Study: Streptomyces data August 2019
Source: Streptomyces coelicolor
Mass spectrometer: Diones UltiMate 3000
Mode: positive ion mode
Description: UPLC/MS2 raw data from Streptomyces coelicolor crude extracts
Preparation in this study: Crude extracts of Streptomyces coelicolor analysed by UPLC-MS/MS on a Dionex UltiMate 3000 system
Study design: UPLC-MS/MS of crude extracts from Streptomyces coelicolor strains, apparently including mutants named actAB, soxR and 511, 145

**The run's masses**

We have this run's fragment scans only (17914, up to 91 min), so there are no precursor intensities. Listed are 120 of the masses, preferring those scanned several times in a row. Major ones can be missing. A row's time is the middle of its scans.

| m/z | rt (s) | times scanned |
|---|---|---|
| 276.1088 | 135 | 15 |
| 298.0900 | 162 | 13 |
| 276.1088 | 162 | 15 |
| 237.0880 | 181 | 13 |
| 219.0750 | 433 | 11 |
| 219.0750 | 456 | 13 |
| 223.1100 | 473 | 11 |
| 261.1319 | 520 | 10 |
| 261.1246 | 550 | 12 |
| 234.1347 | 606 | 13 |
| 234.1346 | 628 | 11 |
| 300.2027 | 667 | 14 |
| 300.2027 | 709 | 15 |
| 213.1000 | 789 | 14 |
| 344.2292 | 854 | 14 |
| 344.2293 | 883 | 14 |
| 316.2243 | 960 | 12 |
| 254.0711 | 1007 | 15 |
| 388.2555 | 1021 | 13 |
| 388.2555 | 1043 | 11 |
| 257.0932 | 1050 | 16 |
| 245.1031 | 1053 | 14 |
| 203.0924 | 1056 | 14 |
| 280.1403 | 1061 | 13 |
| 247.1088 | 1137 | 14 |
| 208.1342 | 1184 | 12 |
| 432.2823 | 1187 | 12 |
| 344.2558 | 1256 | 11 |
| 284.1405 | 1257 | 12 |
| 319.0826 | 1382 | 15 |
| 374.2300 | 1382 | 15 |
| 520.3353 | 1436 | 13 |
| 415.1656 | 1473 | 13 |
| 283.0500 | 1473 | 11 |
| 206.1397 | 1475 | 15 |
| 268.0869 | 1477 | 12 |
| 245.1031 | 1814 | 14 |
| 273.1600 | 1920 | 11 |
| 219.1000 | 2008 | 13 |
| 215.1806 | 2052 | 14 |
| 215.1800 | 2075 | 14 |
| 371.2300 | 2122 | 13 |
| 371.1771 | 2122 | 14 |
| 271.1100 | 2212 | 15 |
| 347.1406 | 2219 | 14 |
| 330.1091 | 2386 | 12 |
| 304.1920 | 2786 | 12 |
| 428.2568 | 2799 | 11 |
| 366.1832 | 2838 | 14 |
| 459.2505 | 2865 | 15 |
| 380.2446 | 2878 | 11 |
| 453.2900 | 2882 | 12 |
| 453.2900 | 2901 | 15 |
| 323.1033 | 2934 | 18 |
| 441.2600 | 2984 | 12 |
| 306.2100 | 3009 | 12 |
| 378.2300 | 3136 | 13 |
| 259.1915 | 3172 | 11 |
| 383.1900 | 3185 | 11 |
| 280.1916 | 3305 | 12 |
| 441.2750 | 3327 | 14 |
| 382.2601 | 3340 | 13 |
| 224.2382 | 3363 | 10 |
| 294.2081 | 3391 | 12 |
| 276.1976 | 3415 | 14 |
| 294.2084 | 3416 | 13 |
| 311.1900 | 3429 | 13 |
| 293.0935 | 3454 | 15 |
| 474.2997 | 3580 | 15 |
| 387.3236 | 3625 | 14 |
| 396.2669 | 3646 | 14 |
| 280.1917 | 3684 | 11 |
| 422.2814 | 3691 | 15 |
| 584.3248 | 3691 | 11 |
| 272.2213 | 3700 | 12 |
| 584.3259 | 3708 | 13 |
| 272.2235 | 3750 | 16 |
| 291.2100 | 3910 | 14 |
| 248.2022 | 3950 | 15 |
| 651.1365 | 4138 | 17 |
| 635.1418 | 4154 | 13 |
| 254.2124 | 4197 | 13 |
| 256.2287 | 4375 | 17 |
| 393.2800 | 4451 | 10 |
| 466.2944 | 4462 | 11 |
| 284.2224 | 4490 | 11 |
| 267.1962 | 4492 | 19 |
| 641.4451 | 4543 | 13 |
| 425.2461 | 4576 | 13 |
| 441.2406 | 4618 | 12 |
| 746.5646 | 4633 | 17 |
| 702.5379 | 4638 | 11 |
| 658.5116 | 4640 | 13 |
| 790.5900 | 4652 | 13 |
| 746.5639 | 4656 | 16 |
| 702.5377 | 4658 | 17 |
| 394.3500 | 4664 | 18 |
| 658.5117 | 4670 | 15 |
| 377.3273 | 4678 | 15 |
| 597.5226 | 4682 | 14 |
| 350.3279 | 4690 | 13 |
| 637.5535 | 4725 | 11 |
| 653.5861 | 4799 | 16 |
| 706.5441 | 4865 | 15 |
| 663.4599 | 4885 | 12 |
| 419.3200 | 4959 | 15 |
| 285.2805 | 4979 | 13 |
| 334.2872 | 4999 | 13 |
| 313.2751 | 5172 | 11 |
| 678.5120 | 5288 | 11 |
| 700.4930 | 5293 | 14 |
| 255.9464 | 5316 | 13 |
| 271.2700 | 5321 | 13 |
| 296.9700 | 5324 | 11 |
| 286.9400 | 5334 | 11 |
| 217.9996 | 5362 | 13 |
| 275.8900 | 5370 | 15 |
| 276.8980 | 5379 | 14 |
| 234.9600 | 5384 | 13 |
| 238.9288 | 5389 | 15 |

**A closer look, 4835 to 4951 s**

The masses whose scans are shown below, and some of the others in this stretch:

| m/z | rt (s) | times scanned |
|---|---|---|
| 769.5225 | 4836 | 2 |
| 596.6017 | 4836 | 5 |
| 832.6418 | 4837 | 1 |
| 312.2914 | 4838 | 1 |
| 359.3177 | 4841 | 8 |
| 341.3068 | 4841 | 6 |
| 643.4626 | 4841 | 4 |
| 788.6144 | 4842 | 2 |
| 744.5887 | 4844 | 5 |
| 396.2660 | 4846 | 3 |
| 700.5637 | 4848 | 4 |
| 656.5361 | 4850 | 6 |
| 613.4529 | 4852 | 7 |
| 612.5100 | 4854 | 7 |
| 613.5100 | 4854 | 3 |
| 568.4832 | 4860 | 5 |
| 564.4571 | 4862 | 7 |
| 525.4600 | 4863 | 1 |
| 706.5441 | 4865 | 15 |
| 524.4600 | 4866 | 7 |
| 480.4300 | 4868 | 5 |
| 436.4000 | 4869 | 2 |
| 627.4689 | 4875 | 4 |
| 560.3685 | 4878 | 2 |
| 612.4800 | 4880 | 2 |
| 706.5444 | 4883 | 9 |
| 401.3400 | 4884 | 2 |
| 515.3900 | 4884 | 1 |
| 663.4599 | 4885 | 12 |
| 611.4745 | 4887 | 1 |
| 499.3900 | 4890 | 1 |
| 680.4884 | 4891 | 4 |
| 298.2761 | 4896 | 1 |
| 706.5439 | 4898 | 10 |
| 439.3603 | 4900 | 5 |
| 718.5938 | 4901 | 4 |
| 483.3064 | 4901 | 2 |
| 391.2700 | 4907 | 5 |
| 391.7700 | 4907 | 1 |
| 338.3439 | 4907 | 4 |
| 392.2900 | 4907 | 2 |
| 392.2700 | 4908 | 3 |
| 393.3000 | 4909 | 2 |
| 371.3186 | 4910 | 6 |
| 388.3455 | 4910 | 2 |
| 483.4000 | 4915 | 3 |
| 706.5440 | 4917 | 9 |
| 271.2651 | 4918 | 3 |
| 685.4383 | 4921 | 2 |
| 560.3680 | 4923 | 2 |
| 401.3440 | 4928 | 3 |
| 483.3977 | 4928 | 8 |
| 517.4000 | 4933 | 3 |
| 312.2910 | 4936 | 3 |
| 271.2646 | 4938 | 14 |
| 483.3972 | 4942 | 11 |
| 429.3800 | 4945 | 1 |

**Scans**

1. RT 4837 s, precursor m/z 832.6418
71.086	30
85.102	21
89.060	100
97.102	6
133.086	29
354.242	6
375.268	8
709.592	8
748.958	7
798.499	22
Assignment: [M+NH4]+ of C42H86O14; a weak lead is CCCCCCCCCCCCCCCCOCCOCCOCCOCCOCCOCCOCCOCCOCCOCCOCCOCCOCCO or something close to it. Confidence 0.54.
Assigned peaks:
- 133.086: C6H13O3+
- 97.102: C7H13+
- 89.060: C4H9O2+
- 85.102: C6H13+
- 71.086: C5H11+

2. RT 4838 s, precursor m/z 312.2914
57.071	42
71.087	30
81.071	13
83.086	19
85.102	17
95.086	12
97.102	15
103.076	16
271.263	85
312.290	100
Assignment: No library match. No formula scored well. Fragments with one fitting formula: 103.076 C5H11O2+, 97.102 C7H13+, 95.086 C7H11+, 85.102 C6H13+, 83.086 C6H11+, 81.071 C6H9+.

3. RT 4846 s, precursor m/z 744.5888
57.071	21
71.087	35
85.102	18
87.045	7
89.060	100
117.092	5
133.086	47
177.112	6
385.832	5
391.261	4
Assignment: [M+NH4]+ of C38H78O12; a weak lead is CCCCCCCCCCCCCCCCOCCOCCOCCOCCOCCOCCOCCOCCOCCOCCOCCO or something close to it. Confidence 0.64.
Assigned peaks:
- 133.086: C6H13O3+
- 117.092: C6H13O2+
- 89.060: C4H9O2+
- 87.045: C4H7O2+
- 85.102: C6H13+
- 71.087: C5H11+
- 57.071: C4H9+

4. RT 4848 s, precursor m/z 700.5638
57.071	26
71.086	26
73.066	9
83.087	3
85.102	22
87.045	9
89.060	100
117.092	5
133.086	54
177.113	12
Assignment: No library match. No formula scored well. Fragments with one fitting formula: 89.060 C4H9O2+, 87.045 C4H7O2+, 85.102 C6H13+, 73.066 C4H9O+, 71.086 C5H11+.

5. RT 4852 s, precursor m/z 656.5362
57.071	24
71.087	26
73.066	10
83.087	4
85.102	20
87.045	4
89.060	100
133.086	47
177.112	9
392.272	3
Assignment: [M+NH4]+ of C34H70O10; probably CCCCCCCCCCCCCCCCOCCOCCOCCOCCOCCOCCOCCOCCOCCO or a near isomer. Confidence 0.71. Class: Organooxygen compounds.
Assigned peaks:
- 87.045: C4H7O2+
- 85.102: C6H13+
- 73.066: C4H9O+
- 71.087: C5H11+
- 57.071: C4H9+

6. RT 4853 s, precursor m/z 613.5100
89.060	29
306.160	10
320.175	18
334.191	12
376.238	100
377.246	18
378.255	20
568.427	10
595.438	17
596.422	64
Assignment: Composition C32H70NO9+; not identified further. The selected precursor is its M+1 isotope peak.

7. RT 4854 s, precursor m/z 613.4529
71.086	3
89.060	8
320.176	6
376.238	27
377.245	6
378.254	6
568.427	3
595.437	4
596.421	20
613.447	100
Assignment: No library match. No formula scored well. Fragments with one fitting formula: 89.060 C4H9O2+, 71.086 C5H11+.

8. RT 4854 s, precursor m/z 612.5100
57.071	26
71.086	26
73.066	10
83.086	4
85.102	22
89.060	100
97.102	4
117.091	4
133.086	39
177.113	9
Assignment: [M+NH4]+ of C32H66O9; a weak lead is CCCCCCCCCCCCOCCOCCOCCOCCOCCOCCOCCOCCOCCCC or something close to it. Confidence 0.66.
Assigned peaks:
- 85.102: C6H13+
- 73.066: C4H9O+
- 71.086: C5H11+
- 57.071: C4H9+

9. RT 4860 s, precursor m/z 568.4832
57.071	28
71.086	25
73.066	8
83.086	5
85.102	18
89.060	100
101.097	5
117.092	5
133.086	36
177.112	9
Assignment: [M+NH4]+ of C30H62O8; a weak lead is CCCCCCCCCCCCOCCOCCOCCOCCOCCOCCOCCOCCCC or something close to it. Confidence 0.61.
Assigned peaks:
- 117.092: C6H13O2+
- 101.097: C6H13O+
- 85.102: C6H13+
- 83.086: C6H11+
- 73.066: C4H9O+
- 71.086: C5H11+
- 57.071: C4H9+

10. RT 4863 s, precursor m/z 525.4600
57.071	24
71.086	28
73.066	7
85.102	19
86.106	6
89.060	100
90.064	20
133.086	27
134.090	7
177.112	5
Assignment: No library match. No formula scored well. Fragments with one fitting formula: 89.060 C4H9O2+, 71.086 C5H11+.

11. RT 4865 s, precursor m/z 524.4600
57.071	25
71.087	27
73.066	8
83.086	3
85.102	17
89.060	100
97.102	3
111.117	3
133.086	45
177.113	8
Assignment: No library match. No formula scored well. Fragments with one fitting formula: 89.060 C4H9O2+, 85.102 C6H13+.

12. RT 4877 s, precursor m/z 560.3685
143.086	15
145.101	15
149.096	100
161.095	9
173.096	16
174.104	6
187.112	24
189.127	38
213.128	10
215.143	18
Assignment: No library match. No formula scored well. Fragments with one fitting formula: 174.104 C10H12N3+, 143.086 C11H11+.

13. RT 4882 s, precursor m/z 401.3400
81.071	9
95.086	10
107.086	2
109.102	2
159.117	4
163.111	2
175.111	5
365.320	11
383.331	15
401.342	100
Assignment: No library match. No formula scored well. Neutral losses: H2O to 383.331, 2 H2O to 365.320. Fragments with one fitting formula: 109.102 C8H13+, 107.086 C8H11+, 95.086 C7H11+, 81.071 C6H9+.

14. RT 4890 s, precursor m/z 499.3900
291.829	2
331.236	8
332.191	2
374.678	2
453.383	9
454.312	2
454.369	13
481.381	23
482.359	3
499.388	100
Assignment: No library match. Candidate ion formulas, none certain: C24H56N2O6P+, score 0.51. Assuming C24H56N2O6P+: fragment formulas: 481.381 C24H54N2O5P+, 454.369 C23H53NO5P+, 453.383 C23H54N2O4P+. Neutral losses: H2O to 481.381, CH3NO to 454.369.

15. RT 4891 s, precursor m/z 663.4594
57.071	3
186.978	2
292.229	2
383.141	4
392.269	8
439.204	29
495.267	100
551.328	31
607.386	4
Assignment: Best ion formula, uncertain: C42H64O4P+. This ion alone may not settle the call.

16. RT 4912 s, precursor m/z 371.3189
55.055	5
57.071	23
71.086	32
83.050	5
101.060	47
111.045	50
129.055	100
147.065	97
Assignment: [M+H]+ of C22H42O4, probably Di(2-ethylhexyl) adipate, CCCCC(CC)COC(=O)CCCCC(=O)OCC(CC)CCCC. Confidence 0.89. Class: Fatty Acyls.
Possible structures for C22H42O4 [M+H]+ (probability):
- Di(2-ethylhexyl) adipate, CCCCC(CC)COC(=O)CCCCC(=O)OCC(CC)CCCC, p=0.89
- not listed, p=0.11
Assigned peaks:
- 147.065: C6H11O4+
- 129.055: C6H9O3+
- 111.045: C6H7O2+
- 101.060: C5H9O2+
- 83.050: C5H7O+
- 71.086: C5H11+
- 57.071: C4H9+
- 55.055: C4H7+

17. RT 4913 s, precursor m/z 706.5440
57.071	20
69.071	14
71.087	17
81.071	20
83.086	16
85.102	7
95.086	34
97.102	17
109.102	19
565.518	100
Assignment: Composition C38H77NO8P+; not identified further. Confidence 0.98.
Assigned peaks:
- 109.102: C8H13+
- 97.102: C7H13+
- 95.086: C7H11+
- 85.102: C6H13+
- 83.086: C6H11+
- 81.071: C6H9+
- 71.087: C5H11+
- 69.071: C5H9+
- 57.071: C4H9+

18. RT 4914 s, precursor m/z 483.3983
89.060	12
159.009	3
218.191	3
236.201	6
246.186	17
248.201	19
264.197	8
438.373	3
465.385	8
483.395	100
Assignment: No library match. No formula scored well. Fragments with one fitting formula: 89.060 C4H9O2+.

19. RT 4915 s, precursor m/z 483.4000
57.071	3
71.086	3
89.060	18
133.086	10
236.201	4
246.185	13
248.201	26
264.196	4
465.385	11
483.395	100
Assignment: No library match. No formula scored well. Fragments with one fitting formula: 89.060 C4H9O2+, 71.086 C5H11+.

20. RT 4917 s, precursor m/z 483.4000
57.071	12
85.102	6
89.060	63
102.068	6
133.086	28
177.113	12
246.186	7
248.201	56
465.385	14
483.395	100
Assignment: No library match. No formula scored well. Fragments with one fitting formula: 89.060 C4H9O2+, 85.102 C6H13+.

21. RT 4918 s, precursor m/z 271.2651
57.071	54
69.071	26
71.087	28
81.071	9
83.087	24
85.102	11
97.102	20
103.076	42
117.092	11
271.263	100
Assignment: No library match. No formula scored well. Fragments with one fitting formula: 117.092 C6H13O2+, 103.076 C5H11O2+, 97.102 C7H13+.

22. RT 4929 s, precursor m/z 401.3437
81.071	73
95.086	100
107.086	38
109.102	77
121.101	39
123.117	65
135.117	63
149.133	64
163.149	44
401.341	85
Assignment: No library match. Candidate ion formulas, none certain: C27H45O2+, score 0.82. Assuming C27H45O2+: assigned ions: 163.149 C12H19+, 149.133 C11H17+, 135.117 C10H15+, 123.117 C9H15+, 121.101 C9H13+, 109.102 C8H13+, 107.086 C8H11+, 95.086 C7H11+, 81.071 C6H9+.

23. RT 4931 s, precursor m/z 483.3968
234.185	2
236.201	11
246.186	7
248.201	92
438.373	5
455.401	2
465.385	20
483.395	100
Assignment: Composition C31H51N2O2+; not identified further. A better scan would help confirm this.

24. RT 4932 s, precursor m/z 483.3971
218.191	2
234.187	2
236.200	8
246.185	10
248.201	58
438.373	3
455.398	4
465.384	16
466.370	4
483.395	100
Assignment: Composition C31H51N2O2+; not identified further. A better scan would help confirm this.

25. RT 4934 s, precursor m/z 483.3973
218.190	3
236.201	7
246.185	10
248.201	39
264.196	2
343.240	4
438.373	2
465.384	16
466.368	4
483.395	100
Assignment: Composition C31H51N2O2+; not identified further. A better scan would help confirm this.

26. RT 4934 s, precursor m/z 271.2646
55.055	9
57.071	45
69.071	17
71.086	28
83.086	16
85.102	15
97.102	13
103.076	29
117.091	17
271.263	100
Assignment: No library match. No formula scored well. Fragments with one fitting formula: 117.091 C6H13O2+, 103.076 C5H11O2+, 97.102 C7H13+, 85.102 C6H13+, 83.086 C6H11+, 71.086 C5H11+.

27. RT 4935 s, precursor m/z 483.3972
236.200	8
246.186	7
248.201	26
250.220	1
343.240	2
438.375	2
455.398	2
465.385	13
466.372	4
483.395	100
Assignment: Composition C31H51N2O2+; not identified further. A better scan would help confirm this.

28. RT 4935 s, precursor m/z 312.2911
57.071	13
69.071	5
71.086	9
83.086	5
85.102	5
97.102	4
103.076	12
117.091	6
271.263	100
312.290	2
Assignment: Best ion formula, uncertain: C19H38NO2+.

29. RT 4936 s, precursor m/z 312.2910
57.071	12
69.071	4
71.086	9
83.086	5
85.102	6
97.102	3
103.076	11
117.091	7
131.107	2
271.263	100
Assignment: Best ion formula, uncertain: C19H38NO2+.

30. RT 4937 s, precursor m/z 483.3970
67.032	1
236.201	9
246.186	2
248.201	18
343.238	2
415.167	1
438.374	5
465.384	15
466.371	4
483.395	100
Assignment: Best ion formula, uncertain: C31H51N2O2+. A better scan would help confirm this.

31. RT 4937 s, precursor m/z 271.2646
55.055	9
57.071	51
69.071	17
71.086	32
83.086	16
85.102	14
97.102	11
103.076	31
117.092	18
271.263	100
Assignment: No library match. No formula scored well. Fragments with one fitting formula: 117.092 C6H13O2+, 103.076 C5H11O2+, 97.102 C7H13+, 85.102 C6H13+, 83.086 C6H11+, 71.086 C5H11+, 69.071 C5H9+.

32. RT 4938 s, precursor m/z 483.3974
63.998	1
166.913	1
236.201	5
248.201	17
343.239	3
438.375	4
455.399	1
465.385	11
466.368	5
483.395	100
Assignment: Composition C31H51N2O2+; not identified further. A better scan would help confirm this.

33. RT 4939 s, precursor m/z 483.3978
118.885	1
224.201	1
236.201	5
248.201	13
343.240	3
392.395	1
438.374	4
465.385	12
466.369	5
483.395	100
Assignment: Best ion formula, uncertain: C31H51N2O2+. A better scan would help confirm this.

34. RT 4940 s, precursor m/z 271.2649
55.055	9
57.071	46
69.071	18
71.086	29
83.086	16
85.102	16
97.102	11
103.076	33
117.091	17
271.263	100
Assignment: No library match. No formula scored well. Fragments with one fitting formula: 117.091 C6H13O2+, 103.076 C5H11O2+, 97.102 C7H13+, 85.102 C6H13+, 83.086 C6H11+, 71.086 C5H11+.

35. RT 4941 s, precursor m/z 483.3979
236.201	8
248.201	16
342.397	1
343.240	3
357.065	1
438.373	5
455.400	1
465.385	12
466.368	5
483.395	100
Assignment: Composition C31H51N2O2+; not identified further. A better scan would help confirm this.

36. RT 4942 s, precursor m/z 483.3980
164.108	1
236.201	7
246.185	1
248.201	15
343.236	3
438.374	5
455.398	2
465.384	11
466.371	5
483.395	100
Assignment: Composition C31H51N2O2+; not identified further. A better scan would help confirm this.

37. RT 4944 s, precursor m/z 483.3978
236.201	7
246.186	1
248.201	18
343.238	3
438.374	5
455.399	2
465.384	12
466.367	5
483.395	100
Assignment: Composition C31H51N2O2+; not identified further. A better scan would help confirm this.

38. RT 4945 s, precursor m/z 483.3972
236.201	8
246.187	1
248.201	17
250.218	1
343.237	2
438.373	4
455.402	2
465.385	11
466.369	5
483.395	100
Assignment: Composition C31H51N2O2+; not identified further. A better scan would help confirm this.

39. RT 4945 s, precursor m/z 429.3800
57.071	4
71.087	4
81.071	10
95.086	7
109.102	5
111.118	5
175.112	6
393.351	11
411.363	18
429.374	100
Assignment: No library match. No formula scored well. Fragments with one fitting formula: 111.118 C8H15+, 109.102 C8H13+, 95.086 C7H11+, 81.071 C6H9+.

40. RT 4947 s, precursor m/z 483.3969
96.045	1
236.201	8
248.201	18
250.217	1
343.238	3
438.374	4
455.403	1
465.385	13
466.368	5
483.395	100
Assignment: Composition C31H51N2O2+; not identified further. A better scan would help confirm this.

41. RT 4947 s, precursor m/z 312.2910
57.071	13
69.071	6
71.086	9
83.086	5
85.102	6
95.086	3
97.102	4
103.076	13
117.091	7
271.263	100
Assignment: Best ion formula, uncertain: C19H38NO2+.

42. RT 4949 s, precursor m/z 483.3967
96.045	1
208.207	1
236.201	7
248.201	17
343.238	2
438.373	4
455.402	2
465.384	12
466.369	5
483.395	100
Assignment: Composition C31H51N2O2+; not identified further. A better scan would help confirm this.

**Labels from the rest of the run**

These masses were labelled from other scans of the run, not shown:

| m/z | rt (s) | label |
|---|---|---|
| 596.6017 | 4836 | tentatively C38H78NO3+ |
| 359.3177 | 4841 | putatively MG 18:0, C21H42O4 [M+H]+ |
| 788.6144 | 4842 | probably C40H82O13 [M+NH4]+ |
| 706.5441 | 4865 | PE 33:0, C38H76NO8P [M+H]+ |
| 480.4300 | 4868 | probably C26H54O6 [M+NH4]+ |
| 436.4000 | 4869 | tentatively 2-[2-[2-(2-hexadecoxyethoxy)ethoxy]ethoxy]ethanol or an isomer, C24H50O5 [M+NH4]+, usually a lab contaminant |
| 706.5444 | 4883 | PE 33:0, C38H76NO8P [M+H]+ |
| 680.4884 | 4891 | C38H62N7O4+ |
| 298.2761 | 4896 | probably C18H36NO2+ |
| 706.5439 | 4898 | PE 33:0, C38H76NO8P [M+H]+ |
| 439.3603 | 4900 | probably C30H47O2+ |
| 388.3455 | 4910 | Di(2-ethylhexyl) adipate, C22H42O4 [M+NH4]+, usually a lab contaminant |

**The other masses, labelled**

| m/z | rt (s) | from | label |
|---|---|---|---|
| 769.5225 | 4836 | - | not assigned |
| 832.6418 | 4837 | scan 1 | tentatively CCCCCCCCCCCCCCCCOCCOCCOCCOCCOCCOCCOCCOCCOCCOCCOCCOCCOCCO or an isomer, C42H86O14 [M+NH4]+, usually a lab contaminant |
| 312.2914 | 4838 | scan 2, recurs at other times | not assigned (perhaps background, or a peak's tail) |
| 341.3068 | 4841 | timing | probably [M+H-H2O]+ of the molecule that gives 359.3177 (putatively MG 18:0) |
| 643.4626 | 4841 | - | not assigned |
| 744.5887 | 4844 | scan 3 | tentatively CCCCCCCCCCCCCCCCOCCOCCOCCOCCOCCOCCOCCOCCOCCOCCOCCO or an isomer, C38H78O12 [M+NH4]+, usually a lab contaminant |
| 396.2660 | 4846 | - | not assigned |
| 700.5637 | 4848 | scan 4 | not assigned |
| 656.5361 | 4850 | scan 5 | likely CCCCCCCCCCCCCCCCOCCOCCOCCOCCOCCOCCOCCOCCOCCO or an isomer, C34H70O10 [M+NH4]+, usually a lab contaminant |
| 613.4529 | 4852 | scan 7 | not assigned |
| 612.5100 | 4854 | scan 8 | tentatively CCCCCCCCCCCCOCCOCCOCCOCCOCCOCCOCCOCCOCCCC or an isomer, C32H66O9 [M+NH4]+, usually a lab contaminant |
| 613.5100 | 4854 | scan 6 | perhaps an isotope peak of C32H70NO9+ |
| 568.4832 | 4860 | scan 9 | tentatively CCCCCCCCCCCCOCCOCCOCCOCCOCCOCCOCCOCCCC or an isomer, C30H62O8 [M+NH4]+, usually a lab contaminant |
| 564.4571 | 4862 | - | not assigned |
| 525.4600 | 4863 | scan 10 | not assigned |
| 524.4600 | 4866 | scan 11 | not assigned |
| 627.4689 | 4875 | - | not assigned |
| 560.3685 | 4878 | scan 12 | not assigned |
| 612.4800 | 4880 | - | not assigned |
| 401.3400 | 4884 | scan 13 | not assigned |
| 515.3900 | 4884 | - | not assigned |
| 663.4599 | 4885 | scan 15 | tentatively C42H64O4P+ |
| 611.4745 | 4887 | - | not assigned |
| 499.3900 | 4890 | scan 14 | not assigned |
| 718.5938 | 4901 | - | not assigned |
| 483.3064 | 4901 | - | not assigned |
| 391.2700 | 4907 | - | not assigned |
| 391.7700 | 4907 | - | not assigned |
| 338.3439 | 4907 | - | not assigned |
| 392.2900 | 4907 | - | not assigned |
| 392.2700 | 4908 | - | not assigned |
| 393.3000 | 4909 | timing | probably [M+Na]+ of the molecule that gives 388.3455 (Di(2-ethylhexyl) adipate), usually a lab contaminant |
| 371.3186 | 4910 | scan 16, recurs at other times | likely Di(2-ethylhexyl) adipate, C22H42O4 [M+H]+, usually a lab contaminant (perhaps background, or a peak's tail) |
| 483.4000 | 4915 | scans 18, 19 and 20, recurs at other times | not assigned (perhaps background, or a peak's tail) |
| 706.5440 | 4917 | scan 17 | C38H77NO8P+ |
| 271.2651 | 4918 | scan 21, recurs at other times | not assigned (perhaps background, or a peak's tail) |
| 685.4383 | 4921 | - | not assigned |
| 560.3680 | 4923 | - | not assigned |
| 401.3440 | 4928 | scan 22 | not assigned |
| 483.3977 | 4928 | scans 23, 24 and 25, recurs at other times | probably C31H51N2O2+ (perhaps background, or a peak's tail) |
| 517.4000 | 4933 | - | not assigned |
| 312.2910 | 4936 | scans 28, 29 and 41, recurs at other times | tentatively C19H38NO2+ (perhaps background, or a peak's tail) |
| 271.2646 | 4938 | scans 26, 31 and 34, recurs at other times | not assigned (perhaps background, or a peak's tail) |
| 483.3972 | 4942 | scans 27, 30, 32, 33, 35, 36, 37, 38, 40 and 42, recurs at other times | probably C31H51N2O2+ (perhaps background, or a peak's tail) |
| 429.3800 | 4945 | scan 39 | not assigned |

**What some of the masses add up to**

- At 4841 s, 2 masses probably come from one molecule, putatively MG 18:0 (C21H42O4): 359.3177 [M+H]+ and 341.3068 [M+H-H2O]+.
- At 4910 s, 2 masses probably come from one molecule, Di(2-ethylhexyl) adipate (C22H42O4), usually a lab contaminant: 388.3455 [M+NH4]+ and 393.3000 [M+Na]+.